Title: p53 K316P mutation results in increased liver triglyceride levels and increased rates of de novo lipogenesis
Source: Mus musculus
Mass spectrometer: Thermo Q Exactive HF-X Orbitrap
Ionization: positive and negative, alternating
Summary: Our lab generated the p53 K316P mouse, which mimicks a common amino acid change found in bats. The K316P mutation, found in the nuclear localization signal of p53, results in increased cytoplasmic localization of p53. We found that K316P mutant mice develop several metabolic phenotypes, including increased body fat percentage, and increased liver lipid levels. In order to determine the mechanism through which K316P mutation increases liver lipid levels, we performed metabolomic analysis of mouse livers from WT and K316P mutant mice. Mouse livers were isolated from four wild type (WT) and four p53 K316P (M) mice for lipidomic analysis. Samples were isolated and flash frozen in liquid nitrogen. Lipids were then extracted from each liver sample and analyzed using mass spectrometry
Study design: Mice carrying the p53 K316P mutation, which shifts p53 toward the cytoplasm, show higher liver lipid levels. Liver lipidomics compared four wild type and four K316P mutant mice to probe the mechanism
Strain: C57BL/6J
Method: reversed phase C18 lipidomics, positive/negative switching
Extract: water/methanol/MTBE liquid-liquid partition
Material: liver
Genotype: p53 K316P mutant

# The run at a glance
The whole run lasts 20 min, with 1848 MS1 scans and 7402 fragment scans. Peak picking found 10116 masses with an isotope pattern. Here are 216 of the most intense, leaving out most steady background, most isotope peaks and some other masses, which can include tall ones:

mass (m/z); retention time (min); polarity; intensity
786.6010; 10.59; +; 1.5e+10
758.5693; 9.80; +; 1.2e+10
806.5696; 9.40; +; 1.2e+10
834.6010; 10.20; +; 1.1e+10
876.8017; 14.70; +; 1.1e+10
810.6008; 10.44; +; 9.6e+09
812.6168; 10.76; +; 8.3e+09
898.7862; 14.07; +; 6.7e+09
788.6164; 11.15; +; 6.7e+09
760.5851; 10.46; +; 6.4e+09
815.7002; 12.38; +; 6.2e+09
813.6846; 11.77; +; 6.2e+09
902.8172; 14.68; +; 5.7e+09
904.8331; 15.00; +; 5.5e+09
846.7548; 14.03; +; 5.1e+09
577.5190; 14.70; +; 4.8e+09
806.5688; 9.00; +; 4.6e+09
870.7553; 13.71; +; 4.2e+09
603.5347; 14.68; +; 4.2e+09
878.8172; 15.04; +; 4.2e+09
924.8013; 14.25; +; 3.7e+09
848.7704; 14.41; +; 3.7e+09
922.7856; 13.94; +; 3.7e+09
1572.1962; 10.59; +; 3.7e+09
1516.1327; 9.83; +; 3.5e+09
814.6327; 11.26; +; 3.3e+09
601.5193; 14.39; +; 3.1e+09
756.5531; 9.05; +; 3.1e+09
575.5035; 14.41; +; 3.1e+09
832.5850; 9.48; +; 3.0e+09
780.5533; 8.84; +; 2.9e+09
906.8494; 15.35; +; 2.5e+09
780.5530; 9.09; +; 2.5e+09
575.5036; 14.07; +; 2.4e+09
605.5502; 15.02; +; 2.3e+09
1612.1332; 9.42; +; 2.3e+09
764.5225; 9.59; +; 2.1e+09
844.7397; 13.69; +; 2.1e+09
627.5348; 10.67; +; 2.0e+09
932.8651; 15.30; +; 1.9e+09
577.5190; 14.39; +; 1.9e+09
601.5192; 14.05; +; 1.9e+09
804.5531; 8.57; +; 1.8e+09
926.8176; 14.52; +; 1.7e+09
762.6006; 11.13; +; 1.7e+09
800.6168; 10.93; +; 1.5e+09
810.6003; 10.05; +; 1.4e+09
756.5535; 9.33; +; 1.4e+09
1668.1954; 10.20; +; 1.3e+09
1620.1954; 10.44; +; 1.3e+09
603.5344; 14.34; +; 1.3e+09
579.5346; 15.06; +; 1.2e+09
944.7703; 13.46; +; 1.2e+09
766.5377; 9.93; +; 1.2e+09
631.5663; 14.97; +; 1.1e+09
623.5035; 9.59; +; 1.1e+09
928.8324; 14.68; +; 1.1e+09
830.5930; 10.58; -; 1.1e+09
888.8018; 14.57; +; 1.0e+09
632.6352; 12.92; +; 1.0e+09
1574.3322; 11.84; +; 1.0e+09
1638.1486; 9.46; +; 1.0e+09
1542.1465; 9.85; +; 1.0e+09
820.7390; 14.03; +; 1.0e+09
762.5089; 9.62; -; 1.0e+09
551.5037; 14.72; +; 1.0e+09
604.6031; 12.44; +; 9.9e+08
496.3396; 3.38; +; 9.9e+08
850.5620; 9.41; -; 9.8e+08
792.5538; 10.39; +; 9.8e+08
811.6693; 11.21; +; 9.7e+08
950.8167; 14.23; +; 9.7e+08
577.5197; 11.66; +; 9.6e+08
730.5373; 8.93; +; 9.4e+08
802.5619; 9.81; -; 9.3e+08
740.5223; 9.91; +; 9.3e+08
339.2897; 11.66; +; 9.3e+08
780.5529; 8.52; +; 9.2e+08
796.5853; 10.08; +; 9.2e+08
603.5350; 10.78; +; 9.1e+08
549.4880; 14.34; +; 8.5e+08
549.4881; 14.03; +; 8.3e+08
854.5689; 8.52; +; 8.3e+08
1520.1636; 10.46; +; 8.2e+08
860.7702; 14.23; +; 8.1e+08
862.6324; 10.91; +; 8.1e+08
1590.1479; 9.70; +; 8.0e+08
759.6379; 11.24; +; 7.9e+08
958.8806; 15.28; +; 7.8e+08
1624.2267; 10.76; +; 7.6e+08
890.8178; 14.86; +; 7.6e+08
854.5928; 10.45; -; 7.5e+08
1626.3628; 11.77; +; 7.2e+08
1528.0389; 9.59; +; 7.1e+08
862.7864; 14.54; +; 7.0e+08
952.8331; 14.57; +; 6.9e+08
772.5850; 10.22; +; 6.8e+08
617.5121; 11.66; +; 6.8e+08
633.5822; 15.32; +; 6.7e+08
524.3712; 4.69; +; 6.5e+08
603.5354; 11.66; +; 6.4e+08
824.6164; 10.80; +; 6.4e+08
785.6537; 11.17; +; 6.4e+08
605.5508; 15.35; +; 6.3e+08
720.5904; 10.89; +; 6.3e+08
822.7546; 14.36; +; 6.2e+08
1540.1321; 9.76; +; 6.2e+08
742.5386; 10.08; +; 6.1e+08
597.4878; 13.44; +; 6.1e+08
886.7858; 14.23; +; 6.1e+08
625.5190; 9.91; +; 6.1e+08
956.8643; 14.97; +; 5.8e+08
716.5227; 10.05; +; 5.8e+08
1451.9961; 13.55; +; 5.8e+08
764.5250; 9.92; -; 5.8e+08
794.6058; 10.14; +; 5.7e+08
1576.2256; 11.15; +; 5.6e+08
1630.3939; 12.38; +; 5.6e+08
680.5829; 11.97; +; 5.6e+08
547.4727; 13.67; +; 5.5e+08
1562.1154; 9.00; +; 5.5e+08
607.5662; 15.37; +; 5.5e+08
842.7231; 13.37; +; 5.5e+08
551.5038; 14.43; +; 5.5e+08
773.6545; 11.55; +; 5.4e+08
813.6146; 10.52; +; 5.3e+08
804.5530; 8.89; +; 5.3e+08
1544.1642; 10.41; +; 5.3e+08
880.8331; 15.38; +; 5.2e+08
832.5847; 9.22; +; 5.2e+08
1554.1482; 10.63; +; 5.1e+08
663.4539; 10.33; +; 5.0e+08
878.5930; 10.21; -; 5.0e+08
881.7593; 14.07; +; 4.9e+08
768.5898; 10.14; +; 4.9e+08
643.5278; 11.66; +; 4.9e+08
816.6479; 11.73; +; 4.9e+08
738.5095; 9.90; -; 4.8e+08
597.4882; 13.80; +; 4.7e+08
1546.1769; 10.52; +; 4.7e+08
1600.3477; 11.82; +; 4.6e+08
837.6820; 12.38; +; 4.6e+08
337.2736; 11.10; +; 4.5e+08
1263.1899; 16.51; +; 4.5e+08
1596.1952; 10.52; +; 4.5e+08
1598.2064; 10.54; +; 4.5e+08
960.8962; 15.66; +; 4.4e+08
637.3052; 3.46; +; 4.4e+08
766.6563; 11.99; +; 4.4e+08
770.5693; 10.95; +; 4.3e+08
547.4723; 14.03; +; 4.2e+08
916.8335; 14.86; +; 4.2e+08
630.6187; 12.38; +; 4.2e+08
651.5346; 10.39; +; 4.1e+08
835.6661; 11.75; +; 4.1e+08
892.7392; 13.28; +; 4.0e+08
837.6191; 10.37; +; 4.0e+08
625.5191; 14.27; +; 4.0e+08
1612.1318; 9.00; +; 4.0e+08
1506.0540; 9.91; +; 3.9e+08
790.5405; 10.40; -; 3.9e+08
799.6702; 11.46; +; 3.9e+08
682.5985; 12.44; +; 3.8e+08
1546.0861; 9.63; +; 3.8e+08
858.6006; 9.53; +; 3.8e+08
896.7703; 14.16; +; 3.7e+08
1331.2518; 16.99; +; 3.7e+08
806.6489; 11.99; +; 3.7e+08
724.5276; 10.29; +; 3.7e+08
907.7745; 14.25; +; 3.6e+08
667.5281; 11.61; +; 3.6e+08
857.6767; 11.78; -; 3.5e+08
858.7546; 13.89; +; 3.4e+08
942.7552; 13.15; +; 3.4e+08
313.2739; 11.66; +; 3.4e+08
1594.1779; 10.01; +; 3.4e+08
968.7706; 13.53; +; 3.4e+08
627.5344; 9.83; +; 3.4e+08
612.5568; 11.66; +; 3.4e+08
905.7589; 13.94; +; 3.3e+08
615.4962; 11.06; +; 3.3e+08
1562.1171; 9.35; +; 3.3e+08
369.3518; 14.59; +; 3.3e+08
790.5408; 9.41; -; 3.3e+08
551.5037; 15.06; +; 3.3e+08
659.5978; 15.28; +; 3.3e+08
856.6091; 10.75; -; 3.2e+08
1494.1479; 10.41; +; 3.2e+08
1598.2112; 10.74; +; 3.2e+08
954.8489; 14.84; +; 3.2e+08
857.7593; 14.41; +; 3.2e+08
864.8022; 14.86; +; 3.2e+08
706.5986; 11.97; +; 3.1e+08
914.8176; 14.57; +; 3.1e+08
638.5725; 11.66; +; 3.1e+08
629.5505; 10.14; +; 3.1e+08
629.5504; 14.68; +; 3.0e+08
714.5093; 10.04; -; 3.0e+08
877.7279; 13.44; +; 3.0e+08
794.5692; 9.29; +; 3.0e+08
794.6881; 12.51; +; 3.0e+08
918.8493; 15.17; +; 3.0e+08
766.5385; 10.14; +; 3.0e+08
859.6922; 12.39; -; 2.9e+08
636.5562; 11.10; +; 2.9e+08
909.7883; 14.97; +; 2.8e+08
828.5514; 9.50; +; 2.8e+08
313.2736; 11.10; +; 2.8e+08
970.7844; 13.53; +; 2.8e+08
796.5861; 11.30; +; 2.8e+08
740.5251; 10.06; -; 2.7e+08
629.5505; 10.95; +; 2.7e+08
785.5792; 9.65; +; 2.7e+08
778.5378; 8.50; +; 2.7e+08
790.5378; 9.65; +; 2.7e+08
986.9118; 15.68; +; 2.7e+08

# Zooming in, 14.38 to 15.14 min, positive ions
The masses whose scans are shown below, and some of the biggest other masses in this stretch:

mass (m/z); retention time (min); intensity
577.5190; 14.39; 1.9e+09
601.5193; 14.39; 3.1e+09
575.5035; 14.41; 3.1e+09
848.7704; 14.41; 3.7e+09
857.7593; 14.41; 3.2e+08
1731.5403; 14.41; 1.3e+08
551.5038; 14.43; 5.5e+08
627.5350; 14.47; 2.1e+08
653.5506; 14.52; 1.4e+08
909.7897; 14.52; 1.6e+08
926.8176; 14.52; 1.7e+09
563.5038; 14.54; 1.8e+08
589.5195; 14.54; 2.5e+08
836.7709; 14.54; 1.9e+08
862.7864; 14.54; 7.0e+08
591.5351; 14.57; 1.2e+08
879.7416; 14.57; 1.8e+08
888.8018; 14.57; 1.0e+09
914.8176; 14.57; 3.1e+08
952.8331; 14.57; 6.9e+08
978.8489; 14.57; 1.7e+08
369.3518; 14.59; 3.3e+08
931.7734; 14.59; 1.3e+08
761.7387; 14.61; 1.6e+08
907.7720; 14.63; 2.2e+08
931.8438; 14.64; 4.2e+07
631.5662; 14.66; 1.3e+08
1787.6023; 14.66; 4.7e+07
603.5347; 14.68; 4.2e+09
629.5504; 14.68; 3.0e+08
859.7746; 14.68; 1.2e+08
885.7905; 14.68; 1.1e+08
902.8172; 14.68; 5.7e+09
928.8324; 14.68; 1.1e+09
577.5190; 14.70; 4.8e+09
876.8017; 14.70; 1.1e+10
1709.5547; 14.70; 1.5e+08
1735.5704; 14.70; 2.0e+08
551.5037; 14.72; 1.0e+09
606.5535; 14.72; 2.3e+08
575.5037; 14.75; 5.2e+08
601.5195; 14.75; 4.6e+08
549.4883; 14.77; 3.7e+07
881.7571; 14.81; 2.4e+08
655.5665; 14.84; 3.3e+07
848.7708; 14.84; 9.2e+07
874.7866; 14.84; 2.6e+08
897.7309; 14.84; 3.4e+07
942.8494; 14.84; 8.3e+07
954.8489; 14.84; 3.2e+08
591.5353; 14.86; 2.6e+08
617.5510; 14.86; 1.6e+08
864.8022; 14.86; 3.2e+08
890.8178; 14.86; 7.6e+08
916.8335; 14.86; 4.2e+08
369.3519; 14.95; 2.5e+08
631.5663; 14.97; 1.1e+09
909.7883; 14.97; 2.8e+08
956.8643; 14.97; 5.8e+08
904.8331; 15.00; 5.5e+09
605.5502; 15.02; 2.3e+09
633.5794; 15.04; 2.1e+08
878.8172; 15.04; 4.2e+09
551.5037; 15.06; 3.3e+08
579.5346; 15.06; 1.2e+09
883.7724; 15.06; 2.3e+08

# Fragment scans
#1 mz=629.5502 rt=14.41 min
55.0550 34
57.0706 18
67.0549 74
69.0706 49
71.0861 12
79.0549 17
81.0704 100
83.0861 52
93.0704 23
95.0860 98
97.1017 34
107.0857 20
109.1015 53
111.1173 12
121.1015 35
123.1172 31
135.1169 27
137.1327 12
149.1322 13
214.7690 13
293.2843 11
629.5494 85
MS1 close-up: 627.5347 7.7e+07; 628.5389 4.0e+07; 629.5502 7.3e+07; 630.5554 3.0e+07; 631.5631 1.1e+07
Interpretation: Tentative composition C41H73O4+. (p = 0.74).
Assigned peaks:
- 629.5494: C41H73O4+ precursor
- 293.2843: C20H37O+
- 149.1322: C11H17+
- 137.1327: C10H17+
- 135.1169: C10H15+
- 123.1172: C9H15+
- 121.1015: C9H13+
- 111.1173: C8H15+
- 109.1015: C8H13+
- 107.0857: C8H11+
- 97.1017: C7H13+
- 95.0860: C7H11+
- 93.0704: C7H9+
- 83.0861: C6H11+
- 81.0704: C6H9+
- 79.0549: C6H7+
- 71.0861: C5H11+
- 69.0706: C5H9+
- 67.0549: C5H7+
- 57.0706: C4H9+
- 55.0550: C4H7+

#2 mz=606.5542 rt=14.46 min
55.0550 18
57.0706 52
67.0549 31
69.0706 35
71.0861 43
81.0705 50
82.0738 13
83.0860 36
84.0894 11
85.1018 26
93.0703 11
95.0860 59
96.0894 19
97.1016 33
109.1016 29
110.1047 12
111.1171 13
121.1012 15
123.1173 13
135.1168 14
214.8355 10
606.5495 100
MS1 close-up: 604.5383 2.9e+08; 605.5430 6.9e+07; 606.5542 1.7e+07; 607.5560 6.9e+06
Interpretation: Tentative composition C39H73O4+.

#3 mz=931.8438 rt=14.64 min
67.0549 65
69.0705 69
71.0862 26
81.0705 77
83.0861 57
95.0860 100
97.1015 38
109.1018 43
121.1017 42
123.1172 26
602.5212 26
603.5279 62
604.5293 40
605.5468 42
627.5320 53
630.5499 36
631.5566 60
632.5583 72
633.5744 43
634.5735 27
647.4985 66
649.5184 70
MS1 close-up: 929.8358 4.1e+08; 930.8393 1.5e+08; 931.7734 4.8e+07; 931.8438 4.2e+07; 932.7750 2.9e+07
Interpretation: Composition C58H111N2O6+; not identified further. This ion alone may not settle the call. (p = 0.98).
Assigned peaks:
- 649.5184: C38H69N2O6+
- 631.5566: C40H73NO4+•
- 630.5499: C40H72NO4+
- 627.5320: C36H71N2O6+
- 605.5468: C34H73N2O6+
- 123.1172: C9H15+
- 121.1017: C9H13+
- 109.1018: C8H13+
- 97.1015: C7H13+
- 95.0860: C7H11+
- 83.0861: C6H11+
- 81.0705: C6H9+
- 71.0862: C5H11+
- 69.0705: C5H9+
- 67.0549: C5H7+

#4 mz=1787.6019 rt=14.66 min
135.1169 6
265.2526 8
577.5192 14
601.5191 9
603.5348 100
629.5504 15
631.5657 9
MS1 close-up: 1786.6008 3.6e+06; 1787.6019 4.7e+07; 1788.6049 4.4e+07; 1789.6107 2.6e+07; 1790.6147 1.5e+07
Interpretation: Tentative composition C114H212NO12+. This ion alone may not settle the call. Some main peaks are unassigned, so the spectrum may be mixed.

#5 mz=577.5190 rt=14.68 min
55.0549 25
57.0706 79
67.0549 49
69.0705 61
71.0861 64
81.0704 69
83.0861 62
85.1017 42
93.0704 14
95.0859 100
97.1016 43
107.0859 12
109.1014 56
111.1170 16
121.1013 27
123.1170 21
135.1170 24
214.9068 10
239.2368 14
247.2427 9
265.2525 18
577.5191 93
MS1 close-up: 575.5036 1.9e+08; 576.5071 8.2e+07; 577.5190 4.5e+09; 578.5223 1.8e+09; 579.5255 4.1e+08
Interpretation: Composition C37H69O4+; not identified further. (p = 1.00).
Assigned peaks:
- 577.5191: C37H69O4+ precursor
- 265.2525: C18H33O+
- 247.2427: C18H31+
- 135.1170: C10H15+
- 123.1170: C9H15+
- 121.1013: C9H13+
- 111.1170: C8H15+
- 109.1014: C8H13+
- 107.0859: C8H11+
- 97.1016: C7H13+
- 95.0859: C7H11+
- 93.0704: C7H9+
- 85.1017: C6H13+
- 83.0861: C6H11+
- 81.0704: C6H9+
- 71.0861: C5H11+
- 69.0705: C5H9+
- 67.0549: C5H7+
- 57.0706: C4H9+
- 55.0549: C4H7+

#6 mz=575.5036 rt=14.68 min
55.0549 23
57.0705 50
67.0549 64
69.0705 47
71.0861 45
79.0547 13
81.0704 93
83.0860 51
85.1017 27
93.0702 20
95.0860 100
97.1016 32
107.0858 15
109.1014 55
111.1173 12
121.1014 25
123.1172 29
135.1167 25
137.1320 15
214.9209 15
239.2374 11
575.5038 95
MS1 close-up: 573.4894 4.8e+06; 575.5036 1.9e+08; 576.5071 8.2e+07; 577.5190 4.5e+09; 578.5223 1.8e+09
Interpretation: Composition C37H67O4+; not identified further. (p = 1.00).
Assigned peaks:
- 575.5038: C37H67O4+ precursor
- 239.2374: C16H31O+
- 137.1320: C10H17+
- 135.1167: C10H15+
- 123.1172: C9H15+
- 121.1014: C9H13+
- 111.1173: C8H15+
- 109.1014: C8H13+
- 107.0858: C8H11+
- 97.1016: C7H13+
- 95.0860: C7H11+
- 93.0702: C7H9+
- 85.1017: C6H13+
- 83.0860: C6H11+
- 81.0704: C6H9+
- 79.0547: C6H7+
- 71.0861: C5H11+
- 69.0705: C5H9+
- 67.0549: C5H7+
- 57.0705: C4H9+
- 55.0549: C4H7+

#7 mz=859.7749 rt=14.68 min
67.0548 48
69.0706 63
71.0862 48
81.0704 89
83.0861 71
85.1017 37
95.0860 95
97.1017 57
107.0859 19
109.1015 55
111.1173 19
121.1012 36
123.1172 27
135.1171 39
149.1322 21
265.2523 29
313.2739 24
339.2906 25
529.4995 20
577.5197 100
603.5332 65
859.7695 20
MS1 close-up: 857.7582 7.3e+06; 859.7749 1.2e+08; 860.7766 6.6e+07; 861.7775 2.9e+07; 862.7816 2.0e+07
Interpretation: Ion C55H103O6+, likely [M+H]+ of C55H102O6; structure open. (p = 0.99).
Assigned peaks:
- 859.7695: C55H103O6+ precursor
- 577.5197: C37H69O4+
- 529.4995: C36H65O2+
- 339.2906: C21H39O3+
- 313.2739: C19H37O3+
- 149.1322: C11H17+
- 135.1171: C10H15+
- 123.1172: C9H15+
- 121.1012: C9H13+
- 111.1173: C8H15+
- 109.1015: C8H13+
- 107.0859: C8H11+
- 97.1017: C7H13+
- 95.0860: C7H11+
- 85.1017: C6H13+
- 83.0861: C6H11+
- 81.0704: C6H9+
- 71.0862: C5H11+
- 69.0706: C5H9+
- 67.0548: C5H7+

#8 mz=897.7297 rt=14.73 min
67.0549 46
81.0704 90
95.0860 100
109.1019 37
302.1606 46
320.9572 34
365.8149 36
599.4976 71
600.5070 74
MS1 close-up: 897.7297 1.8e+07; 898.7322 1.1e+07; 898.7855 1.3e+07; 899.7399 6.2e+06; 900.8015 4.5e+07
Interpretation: Tentative composition C55H102KO6+.
Assigned peaks:
- 109.1019: C8H13+
- 95.0860: C7H11+
- 81.0704: C6H9+
- 67.0549: C5H7+

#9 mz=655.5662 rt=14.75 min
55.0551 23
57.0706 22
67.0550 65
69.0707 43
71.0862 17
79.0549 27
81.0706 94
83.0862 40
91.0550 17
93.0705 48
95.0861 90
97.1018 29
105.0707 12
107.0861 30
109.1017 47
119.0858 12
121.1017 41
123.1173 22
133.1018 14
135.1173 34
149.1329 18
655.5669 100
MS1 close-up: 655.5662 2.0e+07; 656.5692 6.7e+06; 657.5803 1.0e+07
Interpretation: Composition C43H75O4+; not identified further. (p = 0.92). Class: Glycerolipids.
Assigned peaks:
- 655.5669: C43H75O4+ precursor
- 149.1329: C11H17+
- 135.1173: C10H15+
- 133.1018: C10H13+
- 123.1173: C9H15+
- 121.1017: C9H13+
- 119.0858: C9H11+
- 109.1017: C8H13+
- 107.0861: C8H11+
- 105.0707: C8H9+
- 97.1018: C7H13+
- 95.0861: C7H11+
- 93.0705: C7H9+
- 91.0550: C7H7+
- 83.0862: C6H11+
- 81.0706: C6H9+
- 79.0549: C6H7+
- 71.0862: C5H11+
- 69.0707: C5H9+
- 67.0550: C5H7+
- 57.0706: C4H9+
- 55.0551: C4H7+

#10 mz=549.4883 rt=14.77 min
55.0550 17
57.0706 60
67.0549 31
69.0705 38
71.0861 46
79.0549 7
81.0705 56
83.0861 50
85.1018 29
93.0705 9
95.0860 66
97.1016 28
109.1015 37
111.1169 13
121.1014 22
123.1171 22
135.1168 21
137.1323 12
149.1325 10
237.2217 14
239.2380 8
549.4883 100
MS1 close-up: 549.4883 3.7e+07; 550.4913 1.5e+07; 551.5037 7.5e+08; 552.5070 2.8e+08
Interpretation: Ion C35H65O4+, likely [M+H-H2O]+ of C35H66O5; structure open. (p = 0.97).
Assigned peaks:
- 549.4883: C35H65O4+ precursor
- 239.2380: C16H31O+
- 237.2217: C16H29O+
- 149.1325: C11H17+
- 137.1323: C10H17+
- 135.1168: C10H15+
- 123.1171: C9H15+
- 121.1014: C9H13+
- 111.1169: C8H15+
- 109.1015: C8H13+
- 97.1016: C7H13+
- 95.0860: C7H11+
- 93.0705: C7H9+
- 85.1018: C6H13+
- 83.0861: C6H11+
- 81.0705: C6H9+
- 79.0549: C6H7+
- 71.0861: C5H11+
- 69.0705: C5H9+
- 67.0549: C5H7+
- 57.0706: C4H9+
- 55.0550: C4H7+

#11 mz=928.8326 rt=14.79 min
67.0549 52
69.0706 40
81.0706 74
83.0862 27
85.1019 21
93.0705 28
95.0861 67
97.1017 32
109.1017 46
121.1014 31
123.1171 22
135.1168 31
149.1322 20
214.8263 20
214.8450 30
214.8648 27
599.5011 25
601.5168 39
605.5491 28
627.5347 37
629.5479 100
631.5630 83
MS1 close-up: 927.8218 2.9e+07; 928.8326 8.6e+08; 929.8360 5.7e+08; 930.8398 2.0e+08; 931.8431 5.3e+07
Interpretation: Composition C59H110NO6+; not identified further. (p = 1.00). Class: Glycerolipids.
Assigned peaks:
- 627.5347: C41H71O4+
- 149.1322: C11H17+
- 135.1168: C10H15+
- 123.1171: C9H15+
- 121.1014: C9H13+
- 109.1017: C8H13+
- 97.1017: C7H13+
- 95.0861: C7H11+
- 93.0705: C7H9+
- 85.1019: C6H13+
- 83.0862: C6H11+
- 81.0706: C6H9+
- 69.0706: C5H9+
- 67.0549: C5H7+

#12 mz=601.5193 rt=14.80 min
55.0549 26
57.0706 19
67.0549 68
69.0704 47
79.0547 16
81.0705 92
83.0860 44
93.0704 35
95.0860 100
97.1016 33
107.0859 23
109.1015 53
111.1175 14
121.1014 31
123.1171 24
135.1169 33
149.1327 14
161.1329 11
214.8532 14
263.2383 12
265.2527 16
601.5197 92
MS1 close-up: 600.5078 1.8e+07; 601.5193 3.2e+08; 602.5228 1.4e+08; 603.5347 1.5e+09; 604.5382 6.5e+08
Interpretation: Composition C39H69O4+; not identified further. (p = 0.99).
Assigned peaks:
- 601.5197: C39H69O4+ precursor
- 265.2527: C18H33O+
- 263.2383: C18H31O+
- 161.1329: C12H17+
- 149.1327: C11H17+
- 135.1169: C10H15+
- 123.1171: C9H15+
- 121.1014: C9H13+
- 111.1175: C8H15+
- 109.1015: C8H13+
- 107.0859: C8H11+
- 97.1016: C7H13+
- 95.0860: C7H11+
- 93.0704: C7H9+
- 83.0860: C6H11+
- 81.0705: C6H9+
- 79.0547: C6H7+
- 69.0704: C5H9+
- 67.0549: C5H7+
- 57.0706: C4H9+
- 55.0549: C4H7+

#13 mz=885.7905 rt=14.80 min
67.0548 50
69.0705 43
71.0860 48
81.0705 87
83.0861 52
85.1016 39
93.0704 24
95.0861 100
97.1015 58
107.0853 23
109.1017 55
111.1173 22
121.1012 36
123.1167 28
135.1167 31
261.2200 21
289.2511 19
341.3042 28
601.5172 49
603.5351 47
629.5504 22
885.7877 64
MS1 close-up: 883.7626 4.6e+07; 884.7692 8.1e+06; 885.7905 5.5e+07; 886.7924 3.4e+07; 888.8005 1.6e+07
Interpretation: [M+H]+ of C57H104O6. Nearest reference: TG 54:3; the fit is partial.
Assigned peaks:
- 885.7877: C57H105O6+ precursor
- 603.5351: C39H71O4+
- 135.1167: C10H15+
- 123.1167: C9H15+
- 121.1012: C9H13+
- 111.1173: C8H15+
- 109.1017: C8H13+
- 97.1015: C7H13+
- 95.0861: C7H11+
- 83.0861: C6H11+
- 81.0705: C6H9+
- 69.0705: C5H9+
- 67.0548: C5H7+

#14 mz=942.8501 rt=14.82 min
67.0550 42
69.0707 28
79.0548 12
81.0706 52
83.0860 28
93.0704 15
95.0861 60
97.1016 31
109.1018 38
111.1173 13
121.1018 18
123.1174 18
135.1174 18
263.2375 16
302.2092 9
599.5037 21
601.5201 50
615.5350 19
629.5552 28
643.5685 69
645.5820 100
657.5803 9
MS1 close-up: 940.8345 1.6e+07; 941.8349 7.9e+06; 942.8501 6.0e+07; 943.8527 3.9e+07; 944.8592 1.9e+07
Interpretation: Lipid: TG 57:4 (C60H108O6, [M+NH4]+).
Assigned peaks:
- 645.5820: C42H77O4+
- 643.5685: C42H75O4+
- 629.5552: C41H73O4+
- 615.5350: C40H71O4+
- 601.5201: C39H69O4+
- 599.5037: C39H67O4+
- 263.2375: C18H31O+
- 135.1174: C10H15+
- 123.1174: C9H15+
- 121.1018: C9H13+
- 111.1173: C8H15+
- 109.1018: C8H13+
- 97.1016: C7H13+
- 95.0861: C7H11+
- 93.0704: C7H9+
- 83.0860: C6H11+
- 81.0706: C6H9+
- 79.0548: C6H7+
- 69.0707: C5H9+
- 67.0550: C5H7+

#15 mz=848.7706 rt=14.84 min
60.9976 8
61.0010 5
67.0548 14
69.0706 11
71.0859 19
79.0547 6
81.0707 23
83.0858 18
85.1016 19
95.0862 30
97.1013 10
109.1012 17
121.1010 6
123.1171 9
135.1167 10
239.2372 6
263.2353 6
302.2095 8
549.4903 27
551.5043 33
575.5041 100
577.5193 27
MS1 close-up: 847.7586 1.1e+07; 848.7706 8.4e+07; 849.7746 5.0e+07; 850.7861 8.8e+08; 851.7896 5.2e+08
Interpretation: [M+NH4]+ of TG 50:2, C53H98O6 (rule-based lipid annotation).
Assigned peaks:
- 577.5193: C37H69O4+
- 575.5041: C37H67O4+
- 551.5043: C35H67O4+
- 549.4903: C35H65O4+
- 239.2372: C16H31O+
- 135.1167: C10H15+
- 123.1171: C9H15+
- 121.1010: C9H13+
- 109.1012: C8H13+
- 97.1013: C7H13+
- 95.0862: C7H11+
- 85.1016: C6H13+
- 83.0858: C6H11+
- 81.0707: C6H9+
- 79.0547: C6H7+
- 71.0859: C5H11+
- 69.0706: C5H9+
- 67.0548: C5H7+

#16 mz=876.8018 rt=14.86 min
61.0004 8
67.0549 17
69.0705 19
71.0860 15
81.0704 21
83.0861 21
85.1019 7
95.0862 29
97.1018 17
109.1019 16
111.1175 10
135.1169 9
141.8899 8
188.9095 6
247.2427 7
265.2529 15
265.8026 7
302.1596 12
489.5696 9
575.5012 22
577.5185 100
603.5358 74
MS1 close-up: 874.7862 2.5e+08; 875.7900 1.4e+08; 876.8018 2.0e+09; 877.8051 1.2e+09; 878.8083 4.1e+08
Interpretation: Elutes with scan 7, and together they fit one molecule, C55H102O6, as [M+H]+ there and [M+NH4]+ here. triacylglycerol; TG 52:2; C55H102O6; [M+NH4]+.
Assigned peaks:
- 603.5358: C39H71O4+
- 265.2529: C18H33O+
- 247.2427: C18H31+
- 135.1169: C10H15+
- 111.1175: C8H15+
- 109.1019: C8H13+
- 97.1018: C7H13+
- 95.0862: C7H11+
- 85.1019: C6H13+
- 83.0861: C6H11+
- 81.0704: C6H9+
- 71.0860: C5H11+
- 69.0705: C5H9+
- 67.0549: C5H7+

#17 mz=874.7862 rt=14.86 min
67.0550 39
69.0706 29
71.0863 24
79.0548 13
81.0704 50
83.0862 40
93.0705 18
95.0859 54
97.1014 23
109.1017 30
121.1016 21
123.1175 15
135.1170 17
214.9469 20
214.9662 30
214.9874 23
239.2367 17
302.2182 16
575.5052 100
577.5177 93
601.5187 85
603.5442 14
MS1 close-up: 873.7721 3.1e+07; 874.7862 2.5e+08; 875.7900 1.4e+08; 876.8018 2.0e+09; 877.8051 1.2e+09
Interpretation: [M+NH4]+ of TG 52:3, C55H100O6 (rule-based lipid annotation).
Assigned peaks:
- 575.5052: C37H67O4+
- 135.1170: C10H15+
- 123.1175: C9H15+
- 121.1016: C9H13+
- 109.1017: C8H13+
- 97.1014: C7H13+
- 95.0859: C7H11+
- 93.0705: C7H9+
- 83.0862: C6H11+
- 81.0704: C6H9+
- 79.0548: C6H7+
- 71.0863: C5H11+
- 69.0706: C5H9+
- 67.0550: C5H7+

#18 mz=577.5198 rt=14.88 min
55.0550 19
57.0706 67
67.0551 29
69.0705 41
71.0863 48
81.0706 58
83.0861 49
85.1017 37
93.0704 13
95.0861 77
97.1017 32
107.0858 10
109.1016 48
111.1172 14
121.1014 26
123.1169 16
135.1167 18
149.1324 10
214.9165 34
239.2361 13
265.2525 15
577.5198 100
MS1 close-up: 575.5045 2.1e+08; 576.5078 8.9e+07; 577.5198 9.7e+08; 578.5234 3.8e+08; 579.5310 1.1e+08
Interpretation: Composition C37H69O4+; not identified further. (p = 1.00).
Assigned peaks:
- 577.5198: C37H69O4+ precursor
- 265.2525: C18H33O+
- 149.1324: C11H17+
- 135.1167: C10H15+
- 123.1169: C9H15+
- 121.1014: C9H13+
- 111.1172: C8H15+
- 109.1016: C8H13+
- 107.0858: C8H11+
- 97.1017: C7H13+
- 95.0861: C7H11+
- 93.0704: C7H9+
- 85.1017: C6H13+
- 83.0861: C6H11+
- 81.0706: C6H9+
- 71.0863: C5H11+
- 69.0705: C5H9+
- 67.0551: C5H7+
- 57.0706: C4H9+
- 55.0550: C4H7+

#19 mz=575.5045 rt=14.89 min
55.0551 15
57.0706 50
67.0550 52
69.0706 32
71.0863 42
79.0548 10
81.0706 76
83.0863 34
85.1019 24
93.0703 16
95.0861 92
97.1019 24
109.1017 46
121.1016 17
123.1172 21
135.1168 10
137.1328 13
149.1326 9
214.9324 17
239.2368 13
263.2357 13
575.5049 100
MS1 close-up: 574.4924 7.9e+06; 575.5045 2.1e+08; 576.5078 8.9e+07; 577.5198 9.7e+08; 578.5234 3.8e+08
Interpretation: Composition C37H67O4+; not identified further. (p = 1.00).
Assigned peaks:
- 575.5049: C37H67O4+ precursor
- 149.1326: C11H17+
- 137.1328: C10H17+
- 135.1168: C10H15+
- 123.1172: C9H15+
- 121.1016: C9H13+
- 109.1017: C8H13+
- 97.1019: C7H13+
- 95.0861: C7H11+
- 93.0703: C7H9+
- 85.1019: C6H13+
- 83.0863: C6H11+
- 81.0706: C6H9+
- 79.0548: C6H7+
- 71.0863: C5H11+
- 69.0706: C5H9+
- 67.0550: C5H7+
- 57.0706: C4H9+
- 55.0551: C4H7+

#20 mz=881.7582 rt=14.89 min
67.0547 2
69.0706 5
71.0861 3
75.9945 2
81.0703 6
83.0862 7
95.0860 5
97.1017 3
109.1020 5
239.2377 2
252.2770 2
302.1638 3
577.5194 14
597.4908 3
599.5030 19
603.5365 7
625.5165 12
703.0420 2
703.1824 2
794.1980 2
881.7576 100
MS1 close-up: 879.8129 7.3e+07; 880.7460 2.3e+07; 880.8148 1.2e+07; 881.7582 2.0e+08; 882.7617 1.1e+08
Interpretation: Ion C55H102NaO6+, likely [M+Na]+ of C55H102O6; structure open. (p = 0.92).
Assigned peaks:
- 881.7576: C55H102NaO6+ precursor
- 625.5165: C39H70NaO4+
- 599.5030: C37H68NaO4+
- 239.2377: C16H31O+
- 109.1020: C8H13+
- 97.1017: C7H13+
- 95.0860: C7H11+
- 83.0862: C6H11+
- 81.0703: C6H9+
- 71.0861: C5H11+
- 69.0706: C5H9+
- 67.0547: C5H7+

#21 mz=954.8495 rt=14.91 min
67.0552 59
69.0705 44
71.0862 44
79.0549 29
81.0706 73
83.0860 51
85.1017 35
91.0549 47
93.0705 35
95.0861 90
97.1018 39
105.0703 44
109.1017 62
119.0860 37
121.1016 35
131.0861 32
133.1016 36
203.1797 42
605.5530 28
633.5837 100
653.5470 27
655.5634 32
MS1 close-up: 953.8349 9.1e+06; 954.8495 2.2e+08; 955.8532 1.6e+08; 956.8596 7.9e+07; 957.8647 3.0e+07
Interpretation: Ion C61H112NO6+, likely [M+NH4]+ of C61H108O6; structure open. (p = 0.95).
Assigned peaks:
- 633.5837: C41H77O4+
- 605.5530: C39H73O4+
- 203.1797: C15H23+
- 133.1016: C10H13+
- 131.0861: C10H11+
- 121.1016: C9H13+
- 119.0860: C9H11+
- 109.1017: C8H13+
- 105.0703: C8H9+
- 97.1018: C7H13+
- 95.0861: C7H11+
- 93.0705: C7H9+
- 91.0549: C7H7+
- 85.1017: C6H13+
- 83.0860: C6H11+
- 81.0706: C6H9+
- 79.0549: C6H7+
- 71.0862: C5H11+
- 69.0705: C5H9+
- 67.0552: C5H7+

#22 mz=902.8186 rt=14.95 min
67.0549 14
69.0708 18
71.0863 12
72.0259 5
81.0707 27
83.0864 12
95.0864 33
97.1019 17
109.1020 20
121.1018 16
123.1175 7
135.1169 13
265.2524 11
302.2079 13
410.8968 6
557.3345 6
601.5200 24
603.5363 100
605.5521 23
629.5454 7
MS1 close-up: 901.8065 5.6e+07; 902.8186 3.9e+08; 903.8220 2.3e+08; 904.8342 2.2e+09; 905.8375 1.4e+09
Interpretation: Comes out with scan 13, and together they fit one molecule, C57H104O6, as [M+H]+ there and [M+NH4]+ here. [M+NH4]+ of TG 54:3, C57H104O6 (rule-based lipid annotation).
Assigned peaks:
- 605.5521: C39H73O4+
- 603.5363: C39H71O4+
- 601.5200: C39H69O4+
- 135.1169: C10H15+
- 123.1175: C9H15+
- 121.1018: C9H13+
- 109.1020: C8H13+
- 97.1019: C7H13+
- 95.0864: C7H11+
- 83.0864: C6H11+
- 81.0707: C6H9+
- 71.0863: C5H11+
- 69.0708: C5H9+
- 67.0549: C5H7+

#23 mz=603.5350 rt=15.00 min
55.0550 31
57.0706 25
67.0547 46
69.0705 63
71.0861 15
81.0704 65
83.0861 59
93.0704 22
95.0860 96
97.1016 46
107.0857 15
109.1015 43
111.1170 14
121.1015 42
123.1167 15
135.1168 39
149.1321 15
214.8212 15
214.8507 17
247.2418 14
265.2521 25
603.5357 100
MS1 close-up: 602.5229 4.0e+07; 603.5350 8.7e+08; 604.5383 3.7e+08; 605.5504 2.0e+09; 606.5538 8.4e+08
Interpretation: Comes out with scan 16, which has this ion among its fragments, so it may be a piece broken off in the ion source. Going by this scan only: Composition C39H71O4+; not identified further. (p = 1.00).
Assigned peaks:
- 603.5357: C39H71O4+ precursor
- 149.1321: C11H17+
- 135.1168: C10H15+
- 123.1167: C9H15+
- 121.1015: C9H13+
- 111.1170: C8H15+
- 109.1015: C8H13+
- 107.0857: C8H11+
- 97.1016: C7H13+
- 95.0860: C7H11+
- 93.0704: C7H9+
- 83.0861: C6H11+
- 81.0704: C6H9+
- 71.0861: C5H11+
- 69.0705: C5H9+
- 67.0547: C5H7+
- 57.0706: C4H9+
- 55.0550: C4H7+

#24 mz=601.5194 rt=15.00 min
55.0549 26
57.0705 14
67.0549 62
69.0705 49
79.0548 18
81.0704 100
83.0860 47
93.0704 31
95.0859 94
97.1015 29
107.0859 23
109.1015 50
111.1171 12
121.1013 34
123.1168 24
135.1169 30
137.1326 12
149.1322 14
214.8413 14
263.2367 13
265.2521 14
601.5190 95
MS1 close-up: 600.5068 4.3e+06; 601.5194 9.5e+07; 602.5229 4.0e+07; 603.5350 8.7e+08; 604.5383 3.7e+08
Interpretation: Composition C39H69O4+; not identified further. (p = 0.99). Class: Glycerolipids.
Assigned peaks:
- 601.5190: C39H69O4+ precursor
- 149.1322: C11H17+
- 137.1326: C10H17+
- 135.1169: C10H15+
- 123.1168: C9H15+
- 121.1013: C9H13+
- 111.1171: C8H15+
- 109.1015: C8H13+
- 107.0859: C8H11+
- 97.1015: C7H13+
- 95.0859: C7H11+
- 93.0704: C7H9+
- 83.0860: C6H11+
- 81.0704: C6H9+
- 79.0548: C6H7+
- 69.0705: C5H9+
- 67.0549: C5H7+
- 57.0705: C4H9+
- 55.0549: C4H7+

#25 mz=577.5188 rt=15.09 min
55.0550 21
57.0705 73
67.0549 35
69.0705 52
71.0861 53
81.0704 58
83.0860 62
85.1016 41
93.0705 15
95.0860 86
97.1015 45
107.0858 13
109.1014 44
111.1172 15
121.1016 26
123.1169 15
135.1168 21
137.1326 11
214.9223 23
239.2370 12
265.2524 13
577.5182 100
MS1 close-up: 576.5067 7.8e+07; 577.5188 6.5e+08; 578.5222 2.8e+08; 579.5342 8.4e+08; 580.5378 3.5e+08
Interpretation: Composition C37H69O4+; not identified further. (p = 1.00). Class: Glycerolipids.
Assigned peaks:
- 577.5182: C37H69O4+ precursor
- 239.2370: C16H31O+
- 137.1326: C10H17+
- 135.1168: C10H15+
- 123.1169: C9H15+
- 121.1016: C9H13+
- 111.1172: C8H15+
- 109.1014: C8H13+
- 107.0858: C8H11+
- 97.1015: C7H13+
- 95.0860: C7H11+
- 93.0705: C7H9+
- 85.1016: C6H13+
- 83.0860: C6H11+
- 81.0704: C6H9+
- 71.0861: C5H11+
- 69.0705: C5H9+
- 67.0549: C5H7+
- 57.0705: C4H9+
- 55.0550: C4H7+

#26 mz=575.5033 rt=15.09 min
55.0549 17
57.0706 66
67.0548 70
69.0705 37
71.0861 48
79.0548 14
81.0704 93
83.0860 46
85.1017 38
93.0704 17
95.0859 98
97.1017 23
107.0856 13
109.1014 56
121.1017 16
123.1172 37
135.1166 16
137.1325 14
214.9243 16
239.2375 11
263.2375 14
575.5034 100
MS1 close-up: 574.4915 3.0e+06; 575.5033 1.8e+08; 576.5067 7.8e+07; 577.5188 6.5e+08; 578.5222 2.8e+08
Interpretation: Composition C37H67O4+; not identified further. (p = 1.00). Class: Glycerolipids.
Assigned peaks:
- 575.5034: C37H67O4+ precursor
- 263.2375: C18H31O+
- 239.2375: C16H31O+
- 137.1325: C10H17+
- 135.1166: C10H15+
- 123.1172: C9H15+
- 121.1017: C9H13+
- 109.1014: C8H13+
- 107.0856: C8H11+
- 97.1017: C7H13+
- 95.0859: C7H11+
- 93.0704: C7H9+
- 85.1017: C6H13+
- 83.0860: C6H11+
- 81.0704: C6H9+
- 79.0548: C6H7+
- 71.0861: C5H11+
- 69.0705: C5H9+
- 67.0548: C5H7+
- 57.0706: C4H9+
- 55.0549: C4H7+

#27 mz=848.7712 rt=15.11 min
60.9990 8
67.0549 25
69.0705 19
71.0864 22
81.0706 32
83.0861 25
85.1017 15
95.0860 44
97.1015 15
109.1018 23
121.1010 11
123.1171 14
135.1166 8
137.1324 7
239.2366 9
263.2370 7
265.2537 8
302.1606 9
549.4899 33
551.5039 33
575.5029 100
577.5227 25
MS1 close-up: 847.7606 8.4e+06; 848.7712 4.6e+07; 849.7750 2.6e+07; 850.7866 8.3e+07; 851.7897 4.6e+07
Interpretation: [M+NH4]+ of TG 50:2, C53H98O6 (rule-based lipid annotation).
Assigned peaks:
- 577.5227: C37H69O4+
- 551.5039: C35H67O4+
- 549.4899: C35H65O4+
- 302.1606: C14H24NO6+
- 265.2537: C18H33O+
- 263.2370: C18H31O+
- 137.1324: C10H17+
- 135.1166: C10H15+
- 123.1171: C9H15+
- 121.1010: C9H13+
- 109.1018: C8H13+
- 97.1015: C7H13+
- 95.0860: C7H11+
- 85.1017: C6H13+
- 83.0861: C6H11+
- 81.0706: C6H9+
- 71.0864: C5H11+
- 69.0705: C5H9+
- 67.0549: C5H7+

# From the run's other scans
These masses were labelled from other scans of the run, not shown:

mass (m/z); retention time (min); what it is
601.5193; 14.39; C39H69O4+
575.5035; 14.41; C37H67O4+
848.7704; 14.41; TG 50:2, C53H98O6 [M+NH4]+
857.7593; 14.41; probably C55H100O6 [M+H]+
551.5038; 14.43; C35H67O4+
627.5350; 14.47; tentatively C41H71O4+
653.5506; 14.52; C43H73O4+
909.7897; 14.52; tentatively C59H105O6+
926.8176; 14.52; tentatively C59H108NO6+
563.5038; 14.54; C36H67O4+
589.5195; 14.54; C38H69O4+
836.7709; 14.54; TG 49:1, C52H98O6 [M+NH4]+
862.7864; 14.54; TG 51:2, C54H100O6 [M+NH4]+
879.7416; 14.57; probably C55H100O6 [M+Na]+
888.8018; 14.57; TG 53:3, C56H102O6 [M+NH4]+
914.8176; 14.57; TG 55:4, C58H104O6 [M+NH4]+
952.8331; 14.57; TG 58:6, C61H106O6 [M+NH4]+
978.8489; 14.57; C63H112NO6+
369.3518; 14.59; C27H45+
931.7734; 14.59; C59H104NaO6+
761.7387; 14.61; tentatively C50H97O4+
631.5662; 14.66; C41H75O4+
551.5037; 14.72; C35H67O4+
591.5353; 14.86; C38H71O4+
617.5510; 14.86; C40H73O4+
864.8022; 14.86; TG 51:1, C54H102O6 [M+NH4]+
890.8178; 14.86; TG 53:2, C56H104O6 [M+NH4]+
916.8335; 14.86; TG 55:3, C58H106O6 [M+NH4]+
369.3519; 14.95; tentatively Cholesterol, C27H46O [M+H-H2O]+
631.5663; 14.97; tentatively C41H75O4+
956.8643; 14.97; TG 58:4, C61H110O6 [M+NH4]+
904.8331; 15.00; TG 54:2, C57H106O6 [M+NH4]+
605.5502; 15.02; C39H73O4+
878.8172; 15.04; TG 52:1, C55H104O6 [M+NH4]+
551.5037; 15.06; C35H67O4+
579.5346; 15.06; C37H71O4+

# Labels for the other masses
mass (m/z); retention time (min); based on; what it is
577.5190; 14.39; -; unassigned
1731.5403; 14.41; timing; probably [2M+NH4]+ of the molecule that gives 857.7593 (C55H100O6)
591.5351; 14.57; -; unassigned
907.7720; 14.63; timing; probably [M+Na]+ of the molecule that gives 902.8172 (TG 54:3)
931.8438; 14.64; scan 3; probably C58H111N2O6+
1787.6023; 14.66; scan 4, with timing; probably [2M+NH4]+ of the molecule that gives 902.8172 (TG 54:3)
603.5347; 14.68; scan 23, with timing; C39H71O4+, probably an in-source fragment of the molecule that gives 876.8017 (TG 52:2)
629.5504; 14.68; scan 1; tentatively C41H73O4+
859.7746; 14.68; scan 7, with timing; probably [M+H]+ of the molecule that gives 876.8017 (TG 52:2)
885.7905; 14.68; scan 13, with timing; probably [M+H]+ of the molecule that gives 902.8172 (TG 54:3)
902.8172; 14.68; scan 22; TG 54:3, C57H104O6 [M+NH4]+
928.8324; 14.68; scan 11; C59H110NO6+
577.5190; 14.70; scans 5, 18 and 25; C37H69O4+
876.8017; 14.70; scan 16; TG 52:2, C55H102O6 [M+NH4]+
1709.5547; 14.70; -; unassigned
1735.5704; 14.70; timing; probably [2M+NH4]+ of the molecule that gives 876.8017 (TG 52:2)
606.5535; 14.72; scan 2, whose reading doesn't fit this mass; unassigned
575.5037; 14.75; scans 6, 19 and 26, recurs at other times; C37H67O4+ (perhaps background, or a peak's tail)
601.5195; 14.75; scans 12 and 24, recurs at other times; C39H69O4+ (perhaps background, or a peak's tail)
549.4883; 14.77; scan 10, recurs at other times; probably C35H66O5 [M+H-H2O]+ (perhaps background, or a peak's tail)
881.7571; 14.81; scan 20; probably C55H102O6 [M+Na]+
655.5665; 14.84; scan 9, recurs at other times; C43H75O4+ (perhaps background, or a peak's tail)
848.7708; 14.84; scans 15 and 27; TG 50:2, C53H98O6 [M+NH4]+
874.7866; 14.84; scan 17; TG 52:3, C55H100O6 [M+NH4]+
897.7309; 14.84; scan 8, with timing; probably [M+K]+ of the molecule that gives 881.7571 (C55H102O6)
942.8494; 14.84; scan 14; TG 57:4, C60H108O6 [M+NH4]+
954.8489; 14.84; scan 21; probably C61H108O6 [M+NH4]+
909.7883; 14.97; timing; probably [M+Na]+ of the molecule that gives 904.8331 (TG 54:2)
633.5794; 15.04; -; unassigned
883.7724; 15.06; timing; probably [M+Na]+ of the molecule that gives 878.8172 (TG 52:1)

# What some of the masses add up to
- At 14.41 min, 2 masses probably come from one molecule, C55H100O6: 857.7593 [M+H]+ and 1731.5403 [2M+NH4]+.
- At 14.68 min, 4 masses probably come from one molecule, TG 54:3 (C57H104O6): 902.8172 [M+NH4]+, 885.7905 [M+H]+, 907.7720 [M+Na]+ and 1787.6023 [2M+NH4]+.
- At 14.70 min, 4 masses probably come from one molecule, TG 52:2 (C55H102O6): 876.8017 [M+NH4]+, 859.7746 [M+H]+, 1735.5704 [2M+NH4]+ and 603.5347 fragment.
- At 14.81 min, 2 masses probably come from one molecule, C55H102O6: 881.7571 [M+Na]+ and 897.7309 [M+K]+.
- At 15.00 min, 2 masses probably come from one molecule, TG 54:2 (C57H106O6): 904.8331 [M+NH4]+ and 909.7883 [M+Na]+.
- At 15.04 min, 2 masses probably come from one molecule, TG 52:1 (C55H104O6): 878.8172 [M+NH4]+ and 883.7724 [M+Na]+.